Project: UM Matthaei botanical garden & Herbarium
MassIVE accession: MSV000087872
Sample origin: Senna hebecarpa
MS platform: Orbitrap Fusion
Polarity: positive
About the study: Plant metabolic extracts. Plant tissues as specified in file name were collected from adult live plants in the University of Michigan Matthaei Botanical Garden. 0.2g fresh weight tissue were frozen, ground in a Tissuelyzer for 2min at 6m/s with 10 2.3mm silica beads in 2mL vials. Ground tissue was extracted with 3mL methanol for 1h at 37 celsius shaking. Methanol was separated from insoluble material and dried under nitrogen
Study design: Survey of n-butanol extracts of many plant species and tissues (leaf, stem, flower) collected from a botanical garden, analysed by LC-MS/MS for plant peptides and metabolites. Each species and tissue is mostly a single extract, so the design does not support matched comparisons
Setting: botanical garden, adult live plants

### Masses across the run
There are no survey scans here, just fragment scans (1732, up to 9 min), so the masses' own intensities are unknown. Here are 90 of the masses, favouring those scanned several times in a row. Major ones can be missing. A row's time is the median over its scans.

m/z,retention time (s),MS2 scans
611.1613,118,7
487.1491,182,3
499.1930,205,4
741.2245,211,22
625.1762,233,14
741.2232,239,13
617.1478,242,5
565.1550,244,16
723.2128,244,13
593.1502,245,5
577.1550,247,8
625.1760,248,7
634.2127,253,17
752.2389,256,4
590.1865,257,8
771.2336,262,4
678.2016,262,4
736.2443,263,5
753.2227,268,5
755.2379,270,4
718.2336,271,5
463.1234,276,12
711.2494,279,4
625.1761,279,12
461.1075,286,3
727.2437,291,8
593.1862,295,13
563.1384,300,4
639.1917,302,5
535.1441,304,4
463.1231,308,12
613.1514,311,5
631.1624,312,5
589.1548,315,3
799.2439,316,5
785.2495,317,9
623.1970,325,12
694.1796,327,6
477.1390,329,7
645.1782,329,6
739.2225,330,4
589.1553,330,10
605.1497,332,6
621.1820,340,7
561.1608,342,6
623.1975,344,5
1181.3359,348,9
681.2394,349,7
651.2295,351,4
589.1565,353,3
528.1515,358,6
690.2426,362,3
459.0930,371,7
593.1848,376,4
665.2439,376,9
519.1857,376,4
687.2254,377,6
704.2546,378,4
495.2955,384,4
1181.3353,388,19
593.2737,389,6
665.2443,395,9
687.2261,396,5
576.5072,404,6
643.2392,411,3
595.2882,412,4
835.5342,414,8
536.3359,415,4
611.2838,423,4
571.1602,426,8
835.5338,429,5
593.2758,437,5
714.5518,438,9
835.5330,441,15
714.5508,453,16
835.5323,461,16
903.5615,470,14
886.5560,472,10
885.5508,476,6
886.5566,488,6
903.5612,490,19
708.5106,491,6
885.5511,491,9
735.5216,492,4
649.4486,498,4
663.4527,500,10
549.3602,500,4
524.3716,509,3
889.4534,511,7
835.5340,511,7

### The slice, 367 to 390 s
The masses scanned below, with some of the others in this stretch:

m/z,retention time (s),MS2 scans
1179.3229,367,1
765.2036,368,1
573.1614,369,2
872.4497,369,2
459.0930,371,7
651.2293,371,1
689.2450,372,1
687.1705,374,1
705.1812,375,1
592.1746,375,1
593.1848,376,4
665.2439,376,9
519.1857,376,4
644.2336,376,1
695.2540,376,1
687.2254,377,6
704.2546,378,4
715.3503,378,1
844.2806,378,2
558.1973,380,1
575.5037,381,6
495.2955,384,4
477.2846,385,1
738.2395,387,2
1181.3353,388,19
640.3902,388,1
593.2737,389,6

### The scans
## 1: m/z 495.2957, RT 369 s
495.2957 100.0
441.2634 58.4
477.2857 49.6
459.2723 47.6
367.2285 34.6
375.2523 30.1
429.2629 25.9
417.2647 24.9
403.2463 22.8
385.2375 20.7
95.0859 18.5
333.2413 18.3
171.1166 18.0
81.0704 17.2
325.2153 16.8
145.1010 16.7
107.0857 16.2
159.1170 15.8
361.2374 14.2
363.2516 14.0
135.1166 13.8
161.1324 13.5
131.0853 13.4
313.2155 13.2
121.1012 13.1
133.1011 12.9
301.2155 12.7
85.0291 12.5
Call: Best ion formula, uncertain: C27H43O8+.
Annotated peaks:
  495.2957 = C27H43O8+ (precursor)
  477.2857 = C27H41O7+ (H2O lost)
  459.2723 = C27H39O6+ (2 H2O lost)
  441.2634 = C27H37O5+ (3 H2O lost)
  429.2629 = C26H37O5+
  417.2647 = C25H37O5+ (C2H6O3 lost)
  403.2463 = C24H35O5+ (C3H8O3 lost)
  385.2375 = C24H33O4+
  375.2523 = C23H35O4+ (C4H8O4 lost)
  367.2285 = C24H31O3+
  363.2516 = C22H35O4+ (C5H8O4 lost)
  361.2374 = C22H33O4+ (C5H10O4 lost)
  333.2413 = C21H33O3+ (C6H10O5 lost)
  313.2155 = C21H29O2+ (C6H14O6 lost)
  301.2155 = C20H29O2+ (C7H14O6 lost)
  171.1166 = C13H15+
  161.1324 = C12H17+
  159.1170 = C12H15+
  145.1010 = C11H13+
  135.1166 = C10H15+
  133.1011 = C10H13+
  131.0853 = C10H11+
  121.1012 = C9H13+
  107.0857 = C8H11+
  95.0859 = C7H11+
  85.0291 = C4H5O2+
  81.0704 = C6H9+

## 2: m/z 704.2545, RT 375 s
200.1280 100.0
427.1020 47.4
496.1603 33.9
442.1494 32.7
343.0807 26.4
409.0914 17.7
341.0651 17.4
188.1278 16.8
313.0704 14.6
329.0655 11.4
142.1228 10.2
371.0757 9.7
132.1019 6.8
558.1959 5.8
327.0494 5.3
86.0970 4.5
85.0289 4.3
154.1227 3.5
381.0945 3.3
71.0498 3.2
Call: Ion C34H42NO15+, likely [M+H]+ of C34H41NO15; structure open.
Annotated peaks:
  558.1959 = C28H32NO11+ (C6H10O4 lost)
  496.1603 = C26H26NO9+
  442.1494 = C23H24NO8+
  427.1020 = C22H19O9+
  409.0914 = C22H17O8+
  371.0757 = C19H15O8+
  343.0807 = C18H15O7+
  341.0651 = C18H13O7+
  329.0655 = C17H13O7+
  327.0494 = C17H11O7+
  313.0704 = C17H13O6+
  200.1280 = C10H18NO3+
  188.1278 = C9H18NO3+
  142.1228 = C8H16NO+
  132.1019 = C6H14NO2+
  86.0970 = C5H12N+
  85.0289 = C4H5O2+

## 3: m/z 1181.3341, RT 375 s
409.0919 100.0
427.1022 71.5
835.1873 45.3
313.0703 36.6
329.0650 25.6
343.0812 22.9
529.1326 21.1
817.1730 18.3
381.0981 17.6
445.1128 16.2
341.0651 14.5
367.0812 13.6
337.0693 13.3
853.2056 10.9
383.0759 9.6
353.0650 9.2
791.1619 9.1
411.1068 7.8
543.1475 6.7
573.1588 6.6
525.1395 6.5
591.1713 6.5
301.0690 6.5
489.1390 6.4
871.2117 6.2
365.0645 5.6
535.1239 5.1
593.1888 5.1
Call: Best ion formula, uncertain: C56H61O28+.
Annotated peaks:
  835.1873 = C44H35O17+
  791.1619 = C42H31O16+
  489.1390 = C24H25O11+
  445.1128 = C22H21O10+
  427.1022 = C22H19O9+
  411.1068 = C22H19O8+
  409.0919 = C22H17O8+
  383.0759 = C20H15O8+
  381.0981 = C21H17O7+
  367.0812 = C20H15O7+
  365.0645 = C20H13O7+
  353.0650 = C19H13O7+
  343.0812 = C18H15O7+
  341.0651 = C18H13O7+
  337.0693 = C19H13O6+
  329.0650 = C17H13O7+
  313.0703 = C17H13O6+

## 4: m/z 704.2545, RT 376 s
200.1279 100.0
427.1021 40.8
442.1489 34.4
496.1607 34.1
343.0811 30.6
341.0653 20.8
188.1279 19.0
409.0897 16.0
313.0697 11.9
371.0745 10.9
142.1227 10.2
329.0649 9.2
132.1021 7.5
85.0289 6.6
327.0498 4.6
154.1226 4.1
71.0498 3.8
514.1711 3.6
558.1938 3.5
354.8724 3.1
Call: Ion C34H42NO15+, likely [M+H]+ of C34H41NO15; structure open.
Annotated peaks:
  496.1607 = C26H26NO9+
  442.1489 = C23H24NO8+
  427.1021 = C22H19O9+
  343.0811 = C18H15O7+
  341.0653 = C18H13O7+
  329.0649 = C17H13O7+
  327.0498 = C17H11O7+
  313.0697 = C17H13O6+
  200.1279 = C10H18NO3+
  188.1279 = C9H18NO3+
  154.1226 = C9H16NO+
  142.1227 = C8H16NO+
  132.1021 = C6H14NO2+
  85.0289 = C4H5O2+

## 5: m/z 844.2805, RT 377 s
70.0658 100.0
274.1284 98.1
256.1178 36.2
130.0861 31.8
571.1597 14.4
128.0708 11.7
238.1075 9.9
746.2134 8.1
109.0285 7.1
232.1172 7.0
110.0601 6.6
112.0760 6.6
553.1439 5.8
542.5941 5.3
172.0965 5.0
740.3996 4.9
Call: Small ions: 128.0708 C6H10NO2+, 112.0760 C6H10NO+, 110.0601 C6H8NO+, 109.0285 C6H5O2+, 70.0658 C4H8N+.

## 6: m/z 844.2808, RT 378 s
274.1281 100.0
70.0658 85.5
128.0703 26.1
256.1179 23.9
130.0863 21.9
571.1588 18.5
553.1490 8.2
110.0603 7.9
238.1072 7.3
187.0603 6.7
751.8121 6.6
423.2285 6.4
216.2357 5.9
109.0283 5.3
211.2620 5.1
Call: Small ions: 110.0603 C6H8NO+, 70.0658 C4H8N+.

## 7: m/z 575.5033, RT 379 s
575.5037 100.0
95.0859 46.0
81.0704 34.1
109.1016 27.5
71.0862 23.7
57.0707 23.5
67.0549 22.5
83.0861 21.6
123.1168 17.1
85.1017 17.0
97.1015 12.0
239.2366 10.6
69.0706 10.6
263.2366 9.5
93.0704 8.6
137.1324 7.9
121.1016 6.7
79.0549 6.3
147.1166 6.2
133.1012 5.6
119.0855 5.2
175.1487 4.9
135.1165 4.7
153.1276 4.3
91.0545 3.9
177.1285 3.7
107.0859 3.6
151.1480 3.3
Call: Ion C37H67O4+, likely [M+H-H2O]+ of C37H68O5; structure open. Likely class: Glycerolipids.
Annotated peaks:
  575.5037 = C37H67O4+ (precursor)
  263.2366 = C18H31O+
  239.2366 = C16H31O+
  177.1285 = C12H17O+
  175.1487 = C13H19+
  153.1276 = C10H17O+
  151.1480 = C11H19+
  147.1166 = C11H15+
  137.1324 = C10H17+
  135.1165 = C10H15+
  133.1012 = C10H13+
  123.1168 = C9H15+
  121.1016 = C9H13+
  119.0855 = C9H11+
  109.1016 = C8H13+
  107.0859 = C8H11+
  97.1015 = C7H13+
  95.0859 = C7H11+
  93.0704 = C7H9+
  91.0545 = C7H7+
  85.1017 = C6H13+
  83.0861 = C6H11+
  81.0704 = C6H9+
  79.0549 = C6H7+
  71.0862 = C5H11+
  69.0706 = C5H9+
  67.0549 = C5H7+
  57.0707 = C4H9+

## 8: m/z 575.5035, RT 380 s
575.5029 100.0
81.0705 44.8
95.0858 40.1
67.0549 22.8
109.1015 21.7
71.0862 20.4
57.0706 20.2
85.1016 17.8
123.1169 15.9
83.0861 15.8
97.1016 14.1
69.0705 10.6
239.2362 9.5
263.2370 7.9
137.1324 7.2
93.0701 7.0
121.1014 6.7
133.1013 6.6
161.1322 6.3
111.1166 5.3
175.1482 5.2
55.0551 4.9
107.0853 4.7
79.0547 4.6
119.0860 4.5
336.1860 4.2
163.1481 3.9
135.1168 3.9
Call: Ion C37H67O4+, likely [M+H-H2O]+ of C37H68O5; structure open. Likely class: Glycerolipids.
Annotated peaks:
  575.5029 = C37H67O4+ (precursor)
  263.2370 = C18H31O+
  239.2362 = C16H31O+
  175.1482 = C13H19+
  163.1481 = C12H19+
  161.1322 = C12H17+
  137.1324 = C10H17+
  135.1168 = C10H15+
  133.1013 = C10H13+
  123.1169 = C9H15+
  121.1014 = C9H13+
  119.0860 = C9H11+
  111.1166 = C8H15+
  109.1015 = C8H13+
  107.0853 = C8H11+
  97.1016 = C7H13+
  95.0858 = C7H11+
  93.0701 = C7H9+
  85.1016 = C6H13+
  83.0861 = C6H11+
  81.0705 = C6H9+
  79.0547 = C6H7+
  71.0862 = C5H11+
  69.0705 = C5H9+
  67.0549 = C5H7+
  57.0706 = C4H9+
  55.0551 = C4H7+

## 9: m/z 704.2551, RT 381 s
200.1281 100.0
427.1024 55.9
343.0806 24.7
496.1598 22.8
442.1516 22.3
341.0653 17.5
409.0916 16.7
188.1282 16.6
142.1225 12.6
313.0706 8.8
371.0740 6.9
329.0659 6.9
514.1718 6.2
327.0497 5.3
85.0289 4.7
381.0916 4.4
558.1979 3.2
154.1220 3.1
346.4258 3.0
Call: Ion C34H42NO15+, likely [M+H]+ of C34H41NO15; structure open.
Annotated peaks:
  514.1718 = C26H28NO10+ (C8H14O5 lost)
  496.1598 = C26H26NO9+
  442.1516 = C23H24NO8+
  427.1024 = C22H19O9+
  409.0916 = C22H17O8+
  343.0806 = C18H15O7+
  341.0653 = C18H13O7+
  329.0659 = C17H13O7+
  327.0497 = C17H11O7+
  313.0706 = C17H13O6+
  200.1281 = C10H18NO3+
  188.1282 = C9H18NO3+
  142.1225 = C8H16NO+
  85.0289 = C4H5O2+

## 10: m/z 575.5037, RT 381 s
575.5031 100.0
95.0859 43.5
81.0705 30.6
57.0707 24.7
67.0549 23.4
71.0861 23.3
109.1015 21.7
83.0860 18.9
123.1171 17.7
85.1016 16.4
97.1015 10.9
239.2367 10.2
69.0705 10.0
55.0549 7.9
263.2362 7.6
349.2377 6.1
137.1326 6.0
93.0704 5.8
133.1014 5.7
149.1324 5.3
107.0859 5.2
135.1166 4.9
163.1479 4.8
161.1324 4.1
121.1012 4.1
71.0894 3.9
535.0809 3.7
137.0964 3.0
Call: Ion C37H67O4+, likely [M+H-H2O]+ of C37H68O5; structure open. Likely class: Glycerolipids.
Annotated peaks:
  575.5031 = C37H67O4+ (precursor)
  349.2377 = C21H33O4+
  263.2362 = C18H31O+
  239.2367 = C16H31O+
  163.1479 = C12H19+
  161.1324 = C12H17+
  149.1324 = C11H17+
  137.1326 = C10H17+
  137.0964 = C9H13O+
  135.1166 = C10H15+
  133.1014 = C10H13+
  123.1171 = C9H15+
  121.1012 = C9H13+
  109.1015 = C8H13+
  107.0859 = C8H11+
  97.1015 = C7H13+
  95.0859 = C7H11+
  93.0704 = C7H9+
  85.1016 = C6H13+
  83.0860 = C6H11+
  81.0705 = C6H9+
  71.0861 = C5H11+
  69.0705 = C5H9+
  67.0549 = C5H7+
  57.0707 = C4H9+
  55.0549 = C4H7+

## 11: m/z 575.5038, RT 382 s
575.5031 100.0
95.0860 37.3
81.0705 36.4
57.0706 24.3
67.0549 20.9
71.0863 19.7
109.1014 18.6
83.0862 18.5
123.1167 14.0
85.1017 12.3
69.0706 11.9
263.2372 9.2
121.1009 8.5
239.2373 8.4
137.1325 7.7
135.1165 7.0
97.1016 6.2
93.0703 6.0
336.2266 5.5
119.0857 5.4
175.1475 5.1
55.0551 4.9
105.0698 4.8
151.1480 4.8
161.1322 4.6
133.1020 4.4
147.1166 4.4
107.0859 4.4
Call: Ion C37H67O4+, likely [M+H-H2O]+ of C37H68O5; structure open. Likely class: Glycerolipids.
Annotated peaks:
  575.5031 = C37H67O4+ (precursor)
  263.2372 = C18H31O+
  239.2373 = C16H31O+
  175.1475 = C13H19+
  161.1322 = C12H17+
  151.1480 = C11H19+
  147.1166 = C11H15+
  137.1325 = C10H17+
  135.1165 = C10H15+
  133.1020 = C10H13+
  123.1167 = C9H15+
  121.1009 = C9H13+
  119.0857 = C9H11+
  109.1014 = C8H13+
  107.0859 = C8H11+
  105.0698 = C8H9+
  97.1016 = C7H13+
  95.0860 = C7H11+
  93.0703 = C7H9+
  85.1017 = C6H13+
  83.0862 = C6H11+
  81.0705 = C6H9+
  71.0863 = C5H11+
  69.0706 = C5H9+
  67.0549 = C5H7+
  57.0706 = C4H9+
  55.0551 = C4H7+

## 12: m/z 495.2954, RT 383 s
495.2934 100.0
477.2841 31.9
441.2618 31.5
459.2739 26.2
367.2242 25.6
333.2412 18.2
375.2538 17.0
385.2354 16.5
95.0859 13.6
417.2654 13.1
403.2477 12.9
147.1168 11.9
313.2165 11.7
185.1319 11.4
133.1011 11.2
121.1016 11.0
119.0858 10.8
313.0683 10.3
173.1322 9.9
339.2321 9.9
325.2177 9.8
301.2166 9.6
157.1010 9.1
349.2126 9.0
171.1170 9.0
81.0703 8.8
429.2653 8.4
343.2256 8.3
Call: Best ion formula, uncertain: C27H43O8+.
Annotated peaks:
  495.2934 = C27H43O8+ (precursor)
  477.2841 = C27H41O7+ (H2O lost)
  459.2739 = C27H39O6+ (2 H2O lost)
  441.2618 = C27H37O5+ (3 H2O lost)
  429.2653 = C26H37O5+
  417.2654 = C25H37O5+ (C2H6O3 lost)
  403.2477 = C24H35O5+ (C3H8O3 lost)
  375.2538 = C23H35O4+ (C4H8O4 lost)
  343.2256 = C22H31O3+ (C5H12O5 lost)
  333.2412 = C21H33O3+ (C6H10O5 lost)
  313.2165 = C21H29O2+ (C6H14O6 lost)
  301.2166 = C20H29O2+ (C7H14O6 lost)
  185.1319 = C14H17+
  173.1322 = C13H17+
  171.1170 = C13H15+
  157.1010 = C12H13+
  147.1168 = C11H15+
  133.1011 = C10H13+
  121.1016 = C9H13+
  119.0858 = C9H11+
  95.0859 = C7H11+
  81.0703 = C6H9+

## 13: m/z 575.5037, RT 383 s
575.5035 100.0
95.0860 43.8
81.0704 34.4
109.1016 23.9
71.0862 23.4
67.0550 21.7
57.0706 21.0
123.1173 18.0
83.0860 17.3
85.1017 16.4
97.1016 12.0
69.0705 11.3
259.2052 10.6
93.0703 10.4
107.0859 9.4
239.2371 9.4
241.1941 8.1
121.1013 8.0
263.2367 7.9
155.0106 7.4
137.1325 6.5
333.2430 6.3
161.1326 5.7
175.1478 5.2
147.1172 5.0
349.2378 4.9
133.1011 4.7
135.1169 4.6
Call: Ion C37H67O4+, likely [M+H-H2O]+ of C37H68O5; structure open.
Annotated peaks:
  575.5035 = C37H67O4+ (precursor)
  349.2378 = C21H33O4+
  333.2430 = C21H33O3+
  263.2367 = C18H31O+
  259.2052 = C18H27O+
  241.1941 = C18H25+
  239.2371 = C16H31O+
  175.1478 = C13H19+
  161.1326 = C12H17+
  147.1172 = C11H15+
  137.1325 = C10H17+
  135.1169 = C10H15+
  133.1011 = C10H13+
  123.1173 = C9H15+
  121.1013 = C9H13+
  109.1016 = C8H13+
  107.0859 = C8H11+
  97.1016 = C7H13+
  95.0860 = C7H11+
  93.0703 = C7H9+
  85.1017 = C6H13+
  83.0860 = C6H11+
  81.0704 = C6H9+
  71.0862 = C5H11+
  69.0705 = C5H9+
  67.0550 = C5H7+
  57.0706 = C4H9+

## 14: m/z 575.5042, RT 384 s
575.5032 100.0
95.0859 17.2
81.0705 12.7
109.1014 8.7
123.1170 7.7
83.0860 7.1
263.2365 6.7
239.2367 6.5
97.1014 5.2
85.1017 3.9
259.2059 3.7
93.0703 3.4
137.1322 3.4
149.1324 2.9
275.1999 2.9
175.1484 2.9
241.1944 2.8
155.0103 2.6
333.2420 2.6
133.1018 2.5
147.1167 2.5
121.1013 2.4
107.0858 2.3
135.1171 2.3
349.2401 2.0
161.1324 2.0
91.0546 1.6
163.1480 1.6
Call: Best ion formula, uncertain: C37H67O4+. This scan alone may not settle the call.
Annotated peaks:
  575.5032 = C37H67O4+ (precursor)
  333.2420 = C21H33O3+
  275.1999 = C18H27O2+
  263.2365 = C18H31O+
  259.2059 = C18H27O+
  241.1944 = C18H25+
  239.2367 = C16H31O+
  175.1484 = C13H19+
  163.1480 = C12H19+
  161.1324 = C12H17+
  149.1324 = C11H17+
  147.1167 = C11H15+
  137.1322 = C10H17+
  135.1171 = C10H15+
  133.1018 = C10H13+
  123.1170 = C9H15+
  121.1013 = C9H13+
  109.1014 = C8H13+
  107.0858 = C8H11+
  97.1014 = C7H13+
  95.0859 = C7H11+
  93.0703 = C7H9+
  91.0546 = C7H7+
  85.1017 = C6H13+
  83.0860 = C6H11+
  81.0705 = C6H9+

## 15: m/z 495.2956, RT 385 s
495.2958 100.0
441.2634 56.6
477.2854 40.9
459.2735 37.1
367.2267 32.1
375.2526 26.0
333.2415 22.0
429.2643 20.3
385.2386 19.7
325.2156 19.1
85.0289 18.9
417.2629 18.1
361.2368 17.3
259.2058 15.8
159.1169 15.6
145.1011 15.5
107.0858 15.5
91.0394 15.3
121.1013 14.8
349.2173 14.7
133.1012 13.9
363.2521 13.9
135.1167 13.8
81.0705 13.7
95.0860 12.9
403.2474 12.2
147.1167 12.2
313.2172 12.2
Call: Best ion formula, uncertain: C27H43O8+.
Annotated peaks:
  495.2958 = C27H43O8+ (precursor)
  477.2854 = C27H41O7+ (H2O lost)
  459.2735 = C27H39O6+ (2 H2O lost)
  441.2634 = C27H37O5+ (3 H2O lost)
  429.2643 = C26H37O5+
  417.2629 = C25H37O5+ (C2H6O3 lost)
  403.2474 = C24H35O5+ (C3H8O3 lost)
  385.2386 = C24H33O4+
  375.2526 = C23H35O4+ (C4H8O4 lost)
  367.2267 = C24H31O3+
  363.2521 = C22H35O4+ (C5H8O4 lost)
  361.2368 = C22H33O4+ (C5H10O4 lost)
  349.2173 = C24H29O2+
  333.2415 = C21H33O3+ (C6H10O5 lost)
  313.2172 = C21H29O2+ (C6H14O6 lost)
  259.2058 = C18H27O+
  159.1169 = C12H15+
  147.1167 = C11H15+
  145.1011 = C11H13+
  135.1167 = C10H15+
  133.1012 = C10H13+
  121.1013 = C9H13+
  107.0858 = C8H11+
  95.0860 = C7H11+
  91.0394 = C3H7O3+
  85.0289 = C4H5O2+
  81.0705 = C6H9+

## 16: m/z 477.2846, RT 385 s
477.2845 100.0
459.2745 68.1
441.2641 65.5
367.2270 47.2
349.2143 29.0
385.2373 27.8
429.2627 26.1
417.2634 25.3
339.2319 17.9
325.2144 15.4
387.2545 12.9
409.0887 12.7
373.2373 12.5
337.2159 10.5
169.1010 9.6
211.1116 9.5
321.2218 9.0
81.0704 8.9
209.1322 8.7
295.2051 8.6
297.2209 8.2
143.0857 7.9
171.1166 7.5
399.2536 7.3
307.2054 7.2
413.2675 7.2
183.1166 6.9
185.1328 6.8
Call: Ion formula C27H41O7+; adduct and structure open.
Annotated peaks:
  477.2845 = C27H41O7+ (precursor)
  459.2745 = C27H39O6+ (H2O lost)
  441.2641 = C27H37O5+ (2 H2O lost)
  429.2627 = C26H37O5+ (CH4O2 lost)
  417.2634 = C25H37O5+ (C2H4O2 lost)
  413.2675 = C26H37O4+ (CH2O2 + H2O lost)
  399.2536 = C25H35O4+ (C2H6O3 lost)
  387.2545 = C24H35O4+ (C3H6O3 lost)
  385.2373 = C24H33O4+ (C3H8O3 lost)
  373.2373 = C23H33O4+ (C4H8O3 lost)
  367.2270 = C24H31O3+
  339.2319 = C23H31O2+ (C4H10O5 lost)
  297.2209 = C21H29O+ (C6H12O6 lost)
  295.2051 = C21H27O+ (C6H14O6 lost)
  211.1116 = C15H15O+
  209.1322 = C16H17+
  185.1328 = C14H17+
  183.1166 = C14H15+
  171.1166 = C13H15+
  169.1010 = C13H13+
  143.0857 = C11H11+
  81.0704 = C6H9+

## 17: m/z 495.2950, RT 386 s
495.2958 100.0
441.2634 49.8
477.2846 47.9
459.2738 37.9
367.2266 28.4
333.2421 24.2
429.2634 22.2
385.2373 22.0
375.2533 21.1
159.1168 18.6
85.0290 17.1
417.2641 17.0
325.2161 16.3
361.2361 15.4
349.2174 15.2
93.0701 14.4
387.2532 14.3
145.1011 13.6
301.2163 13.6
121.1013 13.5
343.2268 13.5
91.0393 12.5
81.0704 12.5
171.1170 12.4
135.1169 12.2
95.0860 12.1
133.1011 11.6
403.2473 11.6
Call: Best ion formula, uncertain: C27H43O8+.
Annotated peaks:
  495.2958 = C27H43O8+ (precursor)
  477.2846 = C27H41O7+ (H2O lost)
  459.2738 = C27H39O6+ (2 H2O lost)
  441.2634 = C27H37O5+ (3 H2O lost)
  429.2634 = C26H37O5+
  417.2641 = C25H37O5+ (C2H6O3 lost)
  403.2473 = C24H35O5+ (C3H8O3 lost)
  387.2532 = C24H35O4+ (C3H8O4 lost)
  385.2373 = C24H33O4+
  375.2533 = C23H35O4+ (C4H8O4 lost)
  367.2266 = C24H31O3+
  361.2361 = C22H33O4+ (C5H10O4 lost)
  349.2174 = C24H29O2+
  343.2268 = C22H31O3+ (C5H12O5 lost)
  333.2421 = C21H33O3+ (C6H10O5 lost)
  301.2163 = C20H29O2+ (C7H14O6 lost)
  171.1170 = C13H15+
  159.1168 = C12H15+
  145.1011 = C11H13+
  135.1169 = C10H15+
  133.1011 = C10H13+
  121.1013 = C9H13+
  95.0860 = C7H11+
  93.0701 = C7H9+
  91.0393 = C3H7O3+
  85.0290 = C4H5O2+
  81.0704 = C6H9+

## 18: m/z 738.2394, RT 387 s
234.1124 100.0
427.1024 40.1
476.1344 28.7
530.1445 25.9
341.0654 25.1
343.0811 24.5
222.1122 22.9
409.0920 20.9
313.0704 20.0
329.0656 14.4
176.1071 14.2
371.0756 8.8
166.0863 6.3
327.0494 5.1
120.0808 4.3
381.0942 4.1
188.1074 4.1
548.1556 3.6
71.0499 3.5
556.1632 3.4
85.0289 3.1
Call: Tentative formulas, best first: C37H40NO15+, score 0.51. If C37H40NO15+: assigned product ions: 530.1445 C29H24NO9+, 476.1344 C26H22NO8+, 427.1024 C22H19O9+, 409.0920 C22H17O8+, 371.0756 C19H15O8+, 343.0811 C18H15O7+, 341.0654 C18H13O7+, 329.0656 C17H13O7+, 327.0494 C17H11O7+, 313.0704 C17H13O6+, 234.1124 C13H16NO3+, 222.1122 C12H16NO3+, 188.1074 C12H14NO+, 176.1071 C11H14NO+, 166.0863 C9H12NO2+.

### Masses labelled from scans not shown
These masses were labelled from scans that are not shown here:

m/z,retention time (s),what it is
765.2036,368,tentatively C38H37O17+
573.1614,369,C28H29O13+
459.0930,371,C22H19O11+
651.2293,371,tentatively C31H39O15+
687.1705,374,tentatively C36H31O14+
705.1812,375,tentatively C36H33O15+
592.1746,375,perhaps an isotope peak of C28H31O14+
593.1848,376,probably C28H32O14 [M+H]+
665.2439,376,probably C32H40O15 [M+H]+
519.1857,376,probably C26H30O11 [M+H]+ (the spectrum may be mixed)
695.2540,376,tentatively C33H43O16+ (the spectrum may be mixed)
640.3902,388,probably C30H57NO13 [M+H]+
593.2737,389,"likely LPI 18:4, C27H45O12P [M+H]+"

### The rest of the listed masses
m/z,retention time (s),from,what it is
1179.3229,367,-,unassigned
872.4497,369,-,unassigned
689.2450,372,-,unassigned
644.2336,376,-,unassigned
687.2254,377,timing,probably [M+Na]+ of the molecule that gives 665.2439 (C32H40O15)
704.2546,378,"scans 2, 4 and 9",probably C34H41NO15 [M+H]+
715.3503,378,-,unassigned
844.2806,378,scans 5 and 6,unassigned
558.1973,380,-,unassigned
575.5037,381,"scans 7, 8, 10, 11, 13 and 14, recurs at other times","probably C37H68O5 [M+H-H2O]+ (perhaps background, or a peak's tail)"
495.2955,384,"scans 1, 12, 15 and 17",tentatively C27H43O8+
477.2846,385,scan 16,C27H41O7+
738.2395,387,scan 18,unassigned
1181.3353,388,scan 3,tentatively C56H61O28+

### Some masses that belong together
- At 376 s, 2 masses probably come from one molecule, C32H40O15: 665.2439 [M+H]+ and 687.2254 [M+Na]+.